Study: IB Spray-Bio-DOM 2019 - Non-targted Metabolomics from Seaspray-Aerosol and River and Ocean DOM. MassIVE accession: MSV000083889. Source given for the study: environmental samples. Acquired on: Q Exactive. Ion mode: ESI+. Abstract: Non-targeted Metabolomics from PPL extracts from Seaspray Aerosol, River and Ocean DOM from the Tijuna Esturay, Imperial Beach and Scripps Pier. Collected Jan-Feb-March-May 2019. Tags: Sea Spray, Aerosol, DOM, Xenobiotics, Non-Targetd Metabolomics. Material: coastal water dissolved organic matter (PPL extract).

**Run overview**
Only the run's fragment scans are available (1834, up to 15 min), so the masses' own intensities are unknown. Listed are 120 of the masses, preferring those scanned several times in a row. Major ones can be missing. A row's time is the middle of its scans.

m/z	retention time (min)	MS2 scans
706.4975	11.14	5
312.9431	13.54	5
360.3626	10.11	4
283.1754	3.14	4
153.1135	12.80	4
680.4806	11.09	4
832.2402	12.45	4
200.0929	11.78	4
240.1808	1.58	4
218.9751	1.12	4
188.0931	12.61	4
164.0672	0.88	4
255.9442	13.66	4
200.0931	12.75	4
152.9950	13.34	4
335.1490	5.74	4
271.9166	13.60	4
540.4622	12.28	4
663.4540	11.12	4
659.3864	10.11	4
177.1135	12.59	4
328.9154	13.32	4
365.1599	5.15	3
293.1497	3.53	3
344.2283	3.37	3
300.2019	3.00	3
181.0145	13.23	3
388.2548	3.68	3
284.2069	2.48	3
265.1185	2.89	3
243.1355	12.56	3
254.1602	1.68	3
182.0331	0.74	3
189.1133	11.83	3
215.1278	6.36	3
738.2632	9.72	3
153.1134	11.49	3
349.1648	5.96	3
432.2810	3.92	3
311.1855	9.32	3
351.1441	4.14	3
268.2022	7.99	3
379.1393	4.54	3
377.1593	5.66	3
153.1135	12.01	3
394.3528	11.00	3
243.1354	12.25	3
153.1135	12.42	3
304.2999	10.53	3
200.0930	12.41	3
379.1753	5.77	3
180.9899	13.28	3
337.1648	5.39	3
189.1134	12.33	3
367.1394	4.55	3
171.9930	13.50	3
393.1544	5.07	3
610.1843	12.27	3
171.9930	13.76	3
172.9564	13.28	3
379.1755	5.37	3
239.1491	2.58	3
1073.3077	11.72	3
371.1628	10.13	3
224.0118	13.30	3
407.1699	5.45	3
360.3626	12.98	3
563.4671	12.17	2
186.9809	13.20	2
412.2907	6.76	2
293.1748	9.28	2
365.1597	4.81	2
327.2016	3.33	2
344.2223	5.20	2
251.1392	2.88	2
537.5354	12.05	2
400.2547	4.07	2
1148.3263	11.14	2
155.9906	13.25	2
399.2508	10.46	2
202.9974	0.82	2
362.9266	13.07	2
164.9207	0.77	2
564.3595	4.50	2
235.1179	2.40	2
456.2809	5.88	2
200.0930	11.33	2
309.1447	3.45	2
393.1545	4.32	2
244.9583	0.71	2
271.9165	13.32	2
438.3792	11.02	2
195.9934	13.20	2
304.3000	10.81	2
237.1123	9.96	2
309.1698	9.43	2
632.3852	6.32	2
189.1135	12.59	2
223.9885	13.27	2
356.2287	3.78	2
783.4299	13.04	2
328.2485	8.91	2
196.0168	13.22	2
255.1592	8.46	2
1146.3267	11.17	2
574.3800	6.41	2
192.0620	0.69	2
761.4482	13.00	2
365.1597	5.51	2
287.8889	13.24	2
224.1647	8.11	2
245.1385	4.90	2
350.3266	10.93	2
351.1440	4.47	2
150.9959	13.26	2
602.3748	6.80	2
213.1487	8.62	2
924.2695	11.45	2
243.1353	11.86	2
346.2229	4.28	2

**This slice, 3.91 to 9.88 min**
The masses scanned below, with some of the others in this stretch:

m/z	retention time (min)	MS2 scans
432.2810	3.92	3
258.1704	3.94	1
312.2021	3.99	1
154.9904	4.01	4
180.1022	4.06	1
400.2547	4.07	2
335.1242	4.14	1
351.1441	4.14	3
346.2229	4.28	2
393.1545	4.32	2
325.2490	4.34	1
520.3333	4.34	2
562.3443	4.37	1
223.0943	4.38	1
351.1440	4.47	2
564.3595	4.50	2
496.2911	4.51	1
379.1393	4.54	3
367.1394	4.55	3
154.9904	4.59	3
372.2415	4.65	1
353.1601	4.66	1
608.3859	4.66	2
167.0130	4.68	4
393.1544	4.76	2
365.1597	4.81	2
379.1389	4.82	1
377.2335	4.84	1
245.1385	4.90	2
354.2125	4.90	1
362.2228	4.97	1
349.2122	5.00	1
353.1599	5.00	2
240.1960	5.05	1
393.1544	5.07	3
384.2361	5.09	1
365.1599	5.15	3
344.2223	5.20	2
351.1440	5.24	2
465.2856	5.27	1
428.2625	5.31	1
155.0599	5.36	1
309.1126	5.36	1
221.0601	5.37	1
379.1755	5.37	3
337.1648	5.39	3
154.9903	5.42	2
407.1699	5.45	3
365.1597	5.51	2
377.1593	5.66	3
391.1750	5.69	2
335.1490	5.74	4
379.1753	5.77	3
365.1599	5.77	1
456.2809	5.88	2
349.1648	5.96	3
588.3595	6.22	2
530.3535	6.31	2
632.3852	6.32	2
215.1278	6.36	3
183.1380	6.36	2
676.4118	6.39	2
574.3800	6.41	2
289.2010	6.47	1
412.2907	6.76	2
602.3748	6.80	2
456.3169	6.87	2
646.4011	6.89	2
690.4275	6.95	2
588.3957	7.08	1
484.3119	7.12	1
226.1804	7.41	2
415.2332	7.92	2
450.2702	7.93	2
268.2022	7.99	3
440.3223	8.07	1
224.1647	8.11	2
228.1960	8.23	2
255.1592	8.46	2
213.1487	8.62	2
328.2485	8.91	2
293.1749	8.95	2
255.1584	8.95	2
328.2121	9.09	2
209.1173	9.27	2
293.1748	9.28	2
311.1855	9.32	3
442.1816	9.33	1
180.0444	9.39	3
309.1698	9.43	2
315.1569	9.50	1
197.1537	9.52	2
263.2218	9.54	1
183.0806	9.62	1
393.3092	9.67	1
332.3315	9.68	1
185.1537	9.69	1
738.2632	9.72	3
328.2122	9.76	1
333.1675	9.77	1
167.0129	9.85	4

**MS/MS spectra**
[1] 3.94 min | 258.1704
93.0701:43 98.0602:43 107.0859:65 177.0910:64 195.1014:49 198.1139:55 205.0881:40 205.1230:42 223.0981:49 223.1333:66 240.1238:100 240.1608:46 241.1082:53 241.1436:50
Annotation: Best ion formula, uncertain: C13H24NO4+.

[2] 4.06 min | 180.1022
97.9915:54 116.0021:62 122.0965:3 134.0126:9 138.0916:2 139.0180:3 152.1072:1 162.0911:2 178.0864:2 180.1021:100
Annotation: Best ion formula, uncertain: C10H14NO2+. Much of the strong signal is not assigned to this ion.

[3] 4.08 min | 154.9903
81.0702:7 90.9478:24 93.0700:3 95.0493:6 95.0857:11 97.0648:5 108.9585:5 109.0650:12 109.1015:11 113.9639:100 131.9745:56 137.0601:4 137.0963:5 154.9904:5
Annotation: Likely iron adduct ion: FeC4H7N2O+.

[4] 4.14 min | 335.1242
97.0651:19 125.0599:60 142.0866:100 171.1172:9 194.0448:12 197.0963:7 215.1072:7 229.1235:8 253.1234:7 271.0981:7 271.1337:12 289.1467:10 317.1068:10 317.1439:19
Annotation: Best ion formula, uncertain: C16H19N2O6+. This scan alone may not settle the call.
Peak formulas, by exact mass: 97.0651 = C6H9O+; 125.0599 = C7H9O2+; 142.0866 = C7H12NO2+; 171.1172 = C13H15+; 194.0448 = C9H8NO4+; 197.0963 = C14H13O+; 215.1072 = C14H15O2+; 229.1235 = C15H17O2+

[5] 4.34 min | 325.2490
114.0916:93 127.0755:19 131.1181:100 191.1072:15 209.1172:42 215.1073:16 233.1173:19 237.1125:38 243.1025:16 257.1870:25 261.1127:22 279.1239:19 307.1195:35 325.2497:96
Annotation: Best ion formula, uncertain: C18H33N2O3+.
Peak formulas, by exact mass: 114.0916 = C6H12NO+; 127.0755 = C7H11O2+; 131.1181 = C6H15N2O+; 209.1172 = C12H17O3+; 257.1870 = C13H25N2O3+ (loss of C5H8); 325.2497 = precursor

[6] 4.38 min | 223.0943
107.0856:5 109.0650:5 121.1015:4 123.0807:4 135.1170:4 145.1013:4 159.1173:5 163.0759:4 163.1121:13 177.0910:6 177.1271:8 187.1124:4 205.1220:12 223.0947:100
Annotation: Likely formula C10H16O4 ([M+Na]+, ion C10H16NaO4+).
Peak formulas, by exact mass: 107.0856 = C8H11+; 109.0650 = C7H9O+; 121.1015 = C9H13+; 123.0807 = C8H11O+; 163.0759 = C10H11O2+; 223.0947 = precursor

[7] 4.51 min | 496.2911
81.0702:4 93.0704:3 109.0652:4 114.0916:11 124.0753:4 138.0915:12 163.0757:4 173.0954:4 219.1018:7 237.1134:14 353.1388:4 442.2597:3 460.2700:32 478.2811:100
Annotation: Likely formula C26H41NO8 ([M+H]+, ion C26H42NO8+).
Peak formulas, by exact mass: 81.0702 = C6H9+; 109.0652 = C7H9O+; 114.0916 = C6H12NO+; 138.0915 = C8H12NO+; 219.1018 = C13H15O3+; 237.1134 = C13H17O4+; 460.2700 = C26H38NO6+ (loss of 2 H2O); 478.2811 = C26H40NO7+ (loss of H2O)

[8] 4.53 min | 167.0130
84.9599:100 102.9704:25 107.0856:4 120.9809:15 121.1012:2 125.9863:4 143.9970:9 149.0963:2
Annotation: Reads as inorganic or metal-containing ion.

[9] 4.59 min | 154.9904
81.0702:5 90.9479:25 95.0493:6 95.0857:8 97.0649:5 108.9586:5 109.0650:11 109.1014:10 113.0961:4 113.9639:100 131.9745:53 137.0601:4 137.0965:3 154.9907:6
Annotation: Likely iron adduct ion: FeC4H7N2O+.

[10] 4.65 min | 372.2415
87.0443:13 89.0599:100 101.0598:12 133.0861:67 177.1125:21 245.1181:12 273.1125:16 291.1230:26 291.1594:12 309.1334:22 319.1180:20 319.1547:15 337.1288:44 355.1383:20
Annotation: Low-mass fragments fit 133.0861 C6H13O3+, 101.0598 C5H9O2+, 89.0599 C4H9O2+, 87.0443 C4H7O2+. Possible markers: 133.0861 (polyethylene glycol unit), 89.0599 (polyethylene glycol unit). No confident formula. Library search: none.

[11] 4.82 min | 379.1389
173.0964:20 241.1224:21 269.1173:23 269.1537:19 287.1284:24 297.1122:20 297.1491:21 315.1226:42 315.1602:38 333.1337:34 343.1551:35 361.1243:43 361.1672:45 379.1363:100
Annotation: Neutral losses: CH2O2 to 333.1337, CH2O2 + H2O to 315.1226. No confident formula. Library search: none.

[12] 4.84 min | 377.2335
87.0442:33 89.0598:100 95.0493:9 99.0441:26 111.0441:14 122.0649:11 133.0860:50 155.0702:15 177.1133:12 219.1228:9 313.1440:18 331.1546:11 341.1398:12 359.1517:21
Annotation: Best ion formula, uncertain: C22H33O5+.
Peak formulas, by exact mass: 87.0442 = C4H7O2+; 95.0493 = C6H7O+; 99.0441 = C5H7O2+; 111.0441 = C6H7O2+; 155.0702 = C8H11O3+; 219.1228 = C10H19O5+

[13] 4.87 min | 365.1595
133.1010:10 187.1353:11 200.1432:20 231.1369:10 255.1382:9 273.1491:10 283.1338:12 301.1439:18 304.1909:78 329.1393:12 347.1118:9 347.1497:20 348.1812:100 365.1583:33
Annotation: Likely formula C19H24O7 ([M+H]+, ion C19H25O7+). Much of the strong signal is not assigned to this ion.

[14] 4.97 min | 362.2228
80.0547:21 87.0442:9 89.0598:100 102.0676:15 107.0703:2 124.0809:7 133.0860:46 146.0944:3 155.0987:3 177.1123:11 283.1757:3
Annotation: Low-mass fragments fit 133.0860 C6H13O3+, 89.0598 C4H9O2+, 87.0442 C4H7O2+. Possible markers: 133.0860 (polyethylene glycol unit), 89.0598 (polyethylene glycol unit). No confident formula. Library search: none.

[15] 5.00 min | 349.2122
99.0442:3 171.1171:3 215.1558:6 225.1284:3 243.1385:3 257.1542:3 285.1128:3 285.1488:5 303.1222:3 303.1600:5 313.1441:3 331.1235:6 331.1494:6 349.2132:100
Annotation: Likely calcium adduct ion: CaC13H33N4O4+.

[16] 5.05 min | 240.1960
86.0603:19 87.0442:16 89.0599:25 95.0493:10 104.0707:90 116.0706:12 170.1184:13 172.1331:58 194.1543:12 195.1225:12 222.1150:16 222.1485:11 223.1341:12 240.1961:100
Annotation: Likely formula C14H25NO2 ([M+H]+, ion C14H26NO2+).
Peak formulas, by exact mass: 86.0603 = C4H8NO+; 87.0442 = C4H7O2+; 95.0493 = C6H7O+; 104.0707 = C4H10NO2+; 116.0706 = C5H10NO2+; 170.1184 = C9H16NO2+ (loss of C5H10); 172.1331 = C9H18NO2+ (loss of C5H8); 194.1543 = C12H20NO+ (loss of C2H6O); 240.1961 = precursor
Possible structures for C14H25NO2 [M+H]+ (probability): CC(C)=CCN(CC=C(C)C)CCCC(=O)O (in silico) 0.11; none of these 0.89

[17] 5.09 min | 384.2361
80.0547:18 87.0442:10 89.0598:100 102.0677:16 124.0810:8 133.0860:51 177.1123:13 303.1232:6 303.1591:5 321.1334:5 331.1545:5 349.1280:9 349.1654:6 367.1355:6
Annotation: Low-mass fragments fit 133.0860 C6H13O3+, 89.0598 C4H9O2+, 87.0442 C4H7O2+. Possible markers: 133.0860 (polyethylene glycol unit), 89.0598 (polyethylene glycol unit). No confident formula. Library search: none.

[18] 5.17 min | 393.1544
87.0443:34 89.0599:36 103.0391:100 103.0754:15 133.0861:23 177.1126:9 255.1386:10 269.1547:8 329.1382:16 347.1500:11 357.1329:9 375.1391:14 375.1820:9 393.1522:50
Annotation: Neutral losses: CH2O2 to 347.1500, CH2O2 + H2O to 329.1382. Ranked ion formulas (unconfirmed): C20H25O8+, score 0.89. If right, neutral C20H24O8, [M+H]+. If C20H25O8+: fragments: 357.1329 C20H21O6+, 347.1500 C19H23O6+, 329.1382 C19H21O5+, 269.1547 C18H21O2+, 255.1386 C17H19O2+, 177.1126 C8H17O4+, 133.0861 C6H13O3+, 103.0754 C5H11O2+, 103.0391 C4H7O3+, 89.0599 C4H9O2+, 87.0443 C4H7O2+. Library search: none.

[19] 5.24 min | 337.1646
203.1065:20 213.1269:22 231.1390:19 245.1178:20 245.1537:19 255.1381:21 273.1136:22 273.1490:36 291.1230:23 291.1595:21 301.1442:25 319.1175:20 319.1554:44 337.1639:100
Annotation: Likely formula C18H24O6 ([M+H]+, ion C18H25O6+).
Peak formulas, by exact mass: 203.1065 = C13H15O2+; 213.1269 = C15H17O+; 231.1390 = C15H19O2+; 245.1178 = C15H17O3+ (loss of C3H8O3); 245.1537 = C16H21O2+ (loss of C2H4O4); 255.1381 = C17H19O2+; 273.1490 = C17H21O3+ (loss of CH2O2 + H2O); 291.1230 = C16H19O5+ (loss of C2H6O); 291.1595 = C17H23O4+ (loss of CH2O2); 301.1442 = C18H21O4+ (loss of 2 H2O); 337.1639 = precursor

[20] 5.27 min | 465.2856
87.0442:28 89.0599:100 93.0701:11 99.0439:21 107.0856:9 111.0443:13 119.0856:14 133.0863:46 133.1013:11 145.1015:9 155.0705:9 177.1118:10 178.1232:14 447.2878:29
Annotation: Low-mass fragments fit 155.0705 C8H11O3+, 145.1015 C11H13+, 133.1013 C10H13+, 133.0863 C6H13O3+, 119.0856 C9H11+, 111.0443 C6H7O2+, 107.0856 C8H11+, 99.0439 C5H7O2+, 93.0701 C7H9+, 89.0599 C4H9O2+, 87.0442 C4H7O2+. Possible markers: 133.0863 (polyethylene glycol unit), 89.0599 (polyethylene glycol unit). No confident formula. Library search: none.

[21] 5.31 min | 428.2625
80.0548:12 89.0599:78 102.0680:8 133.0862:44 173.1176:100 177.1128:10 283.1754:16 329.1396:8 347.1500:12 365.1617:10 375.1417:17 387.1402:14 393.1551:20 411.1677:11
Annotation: Low-mass fragments fit 173.1176 C9H17O3+, 133.0862 C6H13O3+, 89.0599 C4H9O2+. Possible markers: 133.0862 (polyethylene glycol unit), 89.0599 (polyethylene glycol unit). No confident formula. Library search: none.

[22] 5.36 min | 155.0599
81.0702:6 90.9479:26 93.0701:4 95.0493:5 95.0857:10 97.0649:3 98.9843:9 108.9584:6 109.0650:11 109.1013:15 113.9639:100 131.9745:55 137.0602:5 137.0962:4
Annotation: Low-mass fragments fit 109.0650 C7H9O+, 81.0702 C6H9+. No confident formula. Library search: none.

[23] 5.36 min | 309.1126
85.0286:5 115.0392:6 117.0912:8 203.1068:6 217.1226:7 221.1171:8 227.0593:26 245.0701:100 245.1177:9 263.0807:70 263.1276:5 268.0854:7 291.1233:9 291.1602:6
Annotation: Low-mass fragments fit 117.0912 C6H13O2+, 115.0392 C5H7O3+, 85.0286 C4H5O2+. No confident formula. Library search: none.

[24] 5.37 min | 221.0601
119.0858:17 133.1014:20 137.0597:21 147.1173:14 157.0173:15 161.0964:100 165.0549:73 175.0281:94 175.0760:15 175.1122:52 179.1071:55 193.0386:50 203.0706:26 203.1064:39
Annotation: No confident formula. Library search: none.

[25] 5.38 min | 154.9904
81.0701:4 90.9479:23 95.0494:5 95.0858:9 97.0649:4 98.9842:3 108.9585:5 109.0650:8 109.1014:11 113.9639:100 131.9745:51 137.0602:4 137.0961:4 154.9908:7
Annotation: Likely iron adduct ion: FeC4H7N2O+.

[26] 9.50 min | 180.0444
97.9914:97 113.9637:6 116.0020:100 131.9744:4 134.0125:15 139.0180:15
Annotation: Likely calcium adduct ion: CaC6H10N3O+.

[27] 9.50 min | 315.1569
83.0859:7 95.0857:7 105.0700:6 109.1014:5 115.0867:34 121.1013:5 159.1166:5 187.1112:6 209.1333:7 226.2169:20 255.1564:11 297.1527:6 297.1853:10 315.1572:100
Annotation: Best ion formula, uncertain: C17H24NaO4+.

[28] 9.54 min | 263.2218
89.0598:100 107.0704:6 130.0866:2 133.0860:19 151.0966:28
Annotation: Likely 2-[2-(2-octoxyethoxy)ethoxy]ethanol, CCCCCCCCOCCOCCOCCO (C14H30O4, [M+H]+). Likely class: Organooxygen compounds.
Peak formulas, by exact mass: 107.0704 = C4H11O3+; 151.0966 = C6H15O4+
Possible structures for C14H30O4 [M+H]+ (probability): 2-[2-(2-octoxyethoxy)ethoxy]ethanol, CCCCCCCCOCCOCCOCCO 0.77; 2-[2-[2-(2-ethylhexoxy)ethoxy]ethoxy]ethanol, CCCCC(CC)COCCOCCOCCO 0.03; none of these 0.20

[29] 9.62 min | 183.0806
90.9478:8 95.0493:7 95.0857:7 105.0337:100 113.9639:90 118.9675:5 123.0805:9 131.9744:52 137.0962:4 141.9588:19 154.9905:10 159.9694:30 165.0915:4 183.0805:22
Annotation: Likely Benzophenone, O=C(c1ccccc1)c1ccccc1 (C13H10O, [M+H]+). Much of the strong signal is not assigned to this ion.

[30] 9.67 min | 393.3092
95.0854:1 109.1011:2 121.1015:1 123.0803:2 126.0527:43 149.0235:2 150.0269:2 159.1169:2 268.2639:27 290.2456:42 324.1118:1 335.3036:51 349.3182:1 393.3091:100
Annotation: Likely Myristamidopropyl betaine, CCCCCCCCCCCCCC(=O)NCCC[N+](C)(C)CC(=O)[O-] or a close isomer (C21H42N2O3, [M+Na]+). Likely class: Carboxylic acids and derivatives.
Peak formulas, by exact mass: 109.1011 = C8H13+; 126.0527 = C4H9NNaO2+; 268.2639 = C17H34NO+; 290.2456 = C17H33NNaO+; 335.3036 = C19H40N2NaO+ (loss of C2H2O2); 393.3091 = precursor

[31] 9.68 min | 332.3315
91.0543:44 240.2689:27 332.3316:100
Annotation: Benzyl-dimethyl-tetradecylammonium, CCCCCCCCCCCCCC[N+](C)(C)Cc1ccccc1 or a close isomer (C23H42N, [M]+). Likely class: Benzene and substituted derivatives.
Peak formulas, by exact mass: 91.0543 = C7H7+; 240.2689 = C16H34N+ (loss of C7H8); 332.3316 = precursor

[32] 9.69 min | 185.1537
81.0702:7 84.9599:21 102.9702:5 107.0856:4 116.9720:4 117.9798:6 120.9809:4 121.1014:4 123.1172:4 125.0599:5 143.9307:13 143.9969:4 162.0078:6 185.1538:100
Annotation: Likely formula C11H20O2 ([M+H]+, ion C11H21O2+).

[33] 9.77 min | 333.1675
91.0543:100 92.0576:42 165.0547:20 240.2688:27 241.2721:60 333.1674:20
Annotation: The ion is C17H26NaO5+. Another ion of the same compound would help confirm this.

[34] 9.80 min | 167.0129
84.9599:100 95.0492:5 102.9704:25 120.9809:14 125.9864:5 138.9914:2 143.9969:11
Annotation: Reads as inorganic or metal-containing ion.

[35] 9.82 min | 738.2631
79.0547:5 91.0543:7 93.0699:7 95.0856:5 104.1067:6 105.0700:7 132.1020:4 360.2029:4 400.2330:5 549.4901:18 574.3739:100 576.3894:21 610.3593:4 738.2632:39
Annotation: Low-mass fragments fit 105.0700 C8H9+, 104.1067 C5H14NO+, 95.0856 C7H11+, 93.0699 C7H9+, 91.0543 C7H7+, 79.0547 C6H7+. No confident formula. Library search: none.

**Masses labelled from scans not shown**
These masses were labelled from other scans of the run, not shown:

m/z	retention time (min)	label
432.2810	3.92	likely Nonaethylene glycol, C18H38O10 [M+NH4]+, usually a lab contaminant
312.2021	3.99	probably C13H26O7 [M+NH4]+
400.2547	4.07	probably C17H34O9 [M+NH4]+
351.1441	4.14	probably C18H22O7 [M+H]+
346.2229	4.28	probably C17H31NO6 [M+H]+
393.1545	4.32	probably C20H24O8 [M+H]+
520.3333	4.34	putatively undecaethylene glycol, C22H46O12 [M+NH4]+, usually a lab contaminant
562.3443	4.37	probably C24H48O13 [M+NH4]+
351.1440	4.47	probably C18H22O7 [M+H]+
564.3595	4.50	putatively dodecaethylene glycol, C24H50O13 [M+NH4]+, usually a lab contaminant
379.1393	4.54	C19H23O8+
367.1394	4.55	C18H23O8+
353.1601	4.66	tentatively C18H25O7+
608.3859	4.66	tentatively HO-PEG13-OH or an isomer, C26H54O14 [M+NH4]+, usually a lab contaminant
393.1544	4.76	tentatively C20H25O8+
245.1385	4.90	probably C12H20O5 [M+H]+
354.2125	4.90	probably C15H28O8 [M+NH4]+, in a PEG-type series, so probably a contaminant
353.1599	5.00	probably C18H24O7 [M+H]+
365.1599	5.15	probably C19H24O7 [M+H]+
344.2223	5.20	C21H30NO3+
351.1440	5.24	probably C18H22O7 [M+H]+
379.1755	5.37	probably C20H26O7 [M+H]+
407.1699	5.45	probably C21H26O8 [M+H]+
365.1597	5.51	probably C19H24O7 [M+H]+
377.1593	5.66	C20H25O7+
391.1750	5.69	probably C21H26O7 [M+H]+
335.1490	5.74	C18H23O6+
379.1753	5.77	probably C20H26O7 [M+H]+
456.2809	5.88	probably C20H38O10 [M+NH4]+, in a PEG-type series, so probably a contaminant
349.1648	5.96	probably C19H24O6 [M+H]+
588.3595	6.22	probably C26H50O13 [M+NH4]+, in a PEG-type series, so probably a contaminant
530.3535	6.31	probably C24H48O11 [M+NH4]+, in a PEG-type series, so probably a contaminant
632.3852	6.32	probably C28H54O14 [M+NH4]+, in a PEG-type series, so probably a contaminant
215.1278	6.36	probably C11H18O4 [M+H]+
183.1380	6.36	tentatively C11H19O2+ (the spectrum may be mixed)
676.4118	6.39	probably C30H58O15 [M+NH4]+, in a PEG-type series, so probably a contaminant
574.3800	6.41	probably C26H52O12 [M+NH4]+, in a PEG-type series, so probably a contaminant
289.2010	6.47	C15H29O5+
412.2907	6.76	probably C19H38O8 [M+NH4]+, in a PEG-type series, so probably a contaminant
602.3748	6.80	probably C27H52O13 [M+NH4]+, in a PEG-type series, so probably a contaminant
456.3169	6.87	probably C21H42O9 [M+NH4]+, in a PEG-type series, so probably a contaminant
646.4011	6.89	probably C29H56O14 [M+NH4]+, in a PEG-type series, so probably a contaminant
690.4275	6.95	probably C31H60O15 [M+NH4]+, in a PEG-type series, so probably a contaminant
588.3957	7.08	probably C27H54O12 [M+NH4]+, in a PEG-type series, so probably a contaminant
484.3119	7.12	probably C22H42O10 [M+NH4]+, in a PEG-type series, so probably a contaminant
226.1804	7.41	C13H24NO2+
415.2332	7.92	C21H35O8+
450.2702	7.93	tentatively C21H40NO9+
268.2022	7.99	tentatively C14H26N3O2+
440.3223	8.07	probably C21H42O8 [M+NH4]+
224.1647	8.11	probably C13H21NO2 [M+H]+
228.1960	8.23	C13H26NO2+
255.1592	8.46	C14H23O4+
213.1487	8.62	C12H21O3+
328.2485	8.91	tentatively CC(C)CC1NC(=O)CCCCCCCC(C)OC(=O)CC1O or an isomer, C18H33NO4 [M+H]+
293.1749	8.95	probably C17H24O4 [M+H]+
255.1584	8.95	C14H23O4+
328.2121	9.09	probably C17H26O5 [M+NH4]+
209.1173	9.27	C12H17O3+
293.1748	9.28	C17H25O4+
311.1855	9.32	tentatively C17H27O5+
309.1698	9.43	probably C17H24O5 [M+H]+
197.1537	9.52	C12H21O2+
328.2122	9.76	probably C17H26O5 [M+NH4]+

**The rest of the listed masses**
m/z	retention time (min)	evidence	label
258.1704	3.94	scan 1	tentatively C13H24NO4+
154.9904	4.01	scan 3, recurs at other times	probably an iron adduct ion (perhaps background, or a peak's tail)
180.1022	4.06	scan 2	tentatively C10H14NO2+ (the spectrum may be mixed)
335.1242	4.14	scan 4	tentatively C16H19N2O6+
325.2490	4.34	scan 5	tentatively C18H33N2O3+
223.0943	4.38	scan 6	probably C10H16O4 [M+Na]+
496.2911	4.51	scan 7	probably C26H41NO8 [M+H]+
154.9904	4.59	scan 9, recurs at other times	probably an iron adduct ion (perhaps background, or a peak's tail)
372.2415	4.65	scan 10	unknown
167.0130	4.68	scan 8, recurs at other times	probably an inorganic or metal-containing ion (perhaps background, or a peak's tail)
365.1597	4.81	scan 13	probably C19H24O7 [M+H]+ (the spectrum may be mixed)
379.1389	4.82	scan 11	unknown
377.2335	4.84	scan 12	tentatively C22H33O5+
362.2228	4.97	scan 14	unknown
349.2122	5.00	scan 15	probably a calcium adduct ion
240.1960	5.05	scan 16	probably C14H25NO2 [M+H]+
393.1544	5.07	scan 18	unknown
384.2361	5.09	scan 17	unknown
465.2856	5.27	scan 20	unknown
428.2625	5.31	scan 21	unknown
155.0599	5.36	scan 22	unknown
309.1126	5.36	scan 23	unknown
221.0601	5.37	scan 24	unknown
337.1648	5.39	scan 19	probably C18H24O6 [M+H]+
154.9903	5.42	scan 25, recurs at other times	probably an iron adduct ion (perhaps background, or a peak's tail)
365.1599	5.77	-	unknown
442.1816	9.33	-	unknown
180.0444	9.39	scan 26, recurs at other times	probably a calcium adduct ion (perhaps background, or a peak's tail)
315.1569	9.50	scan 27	tentatively C17H24NaO4+
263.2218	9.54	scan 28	likely 2-[2-(2-octoxyethoxy)ethoxy]ethanol, C14H30O4 [M+H]+, usually a lab contaminant
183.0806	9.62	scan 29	likely Benzophenone, C13H10O [M+H]+ (the spectrum may be mixed), usually a lab contaminant
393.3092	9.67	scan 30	likely Myristamidopropyl betaine or an isomer, C21H42N2O3 [M+Na]+, usually a lab contaminant
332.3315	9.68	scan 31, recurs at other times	Benzyl-dimethyl-tetradecylammonium or an isomer, C23H42N [M]+, usually a lab contaminant (perhaps background, or a peak's tail)
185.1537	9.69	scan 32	probably C11H20O2 [M+H]+
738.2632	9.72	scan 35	unknown
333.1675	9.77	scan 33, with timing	probably [M+Na]+ of the molecule that gives 328.2122 (C17H26O5)
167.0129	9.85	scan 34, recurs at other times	probably an inorganic or metal-containing ion (perhaps background, or a peak's tail)

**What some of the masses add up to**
- At 9.76 min, 2 masses probably come from one molecule, C17H26O5: 328.2122 [M+NH4]+ and 333.1675 [M+Na]+.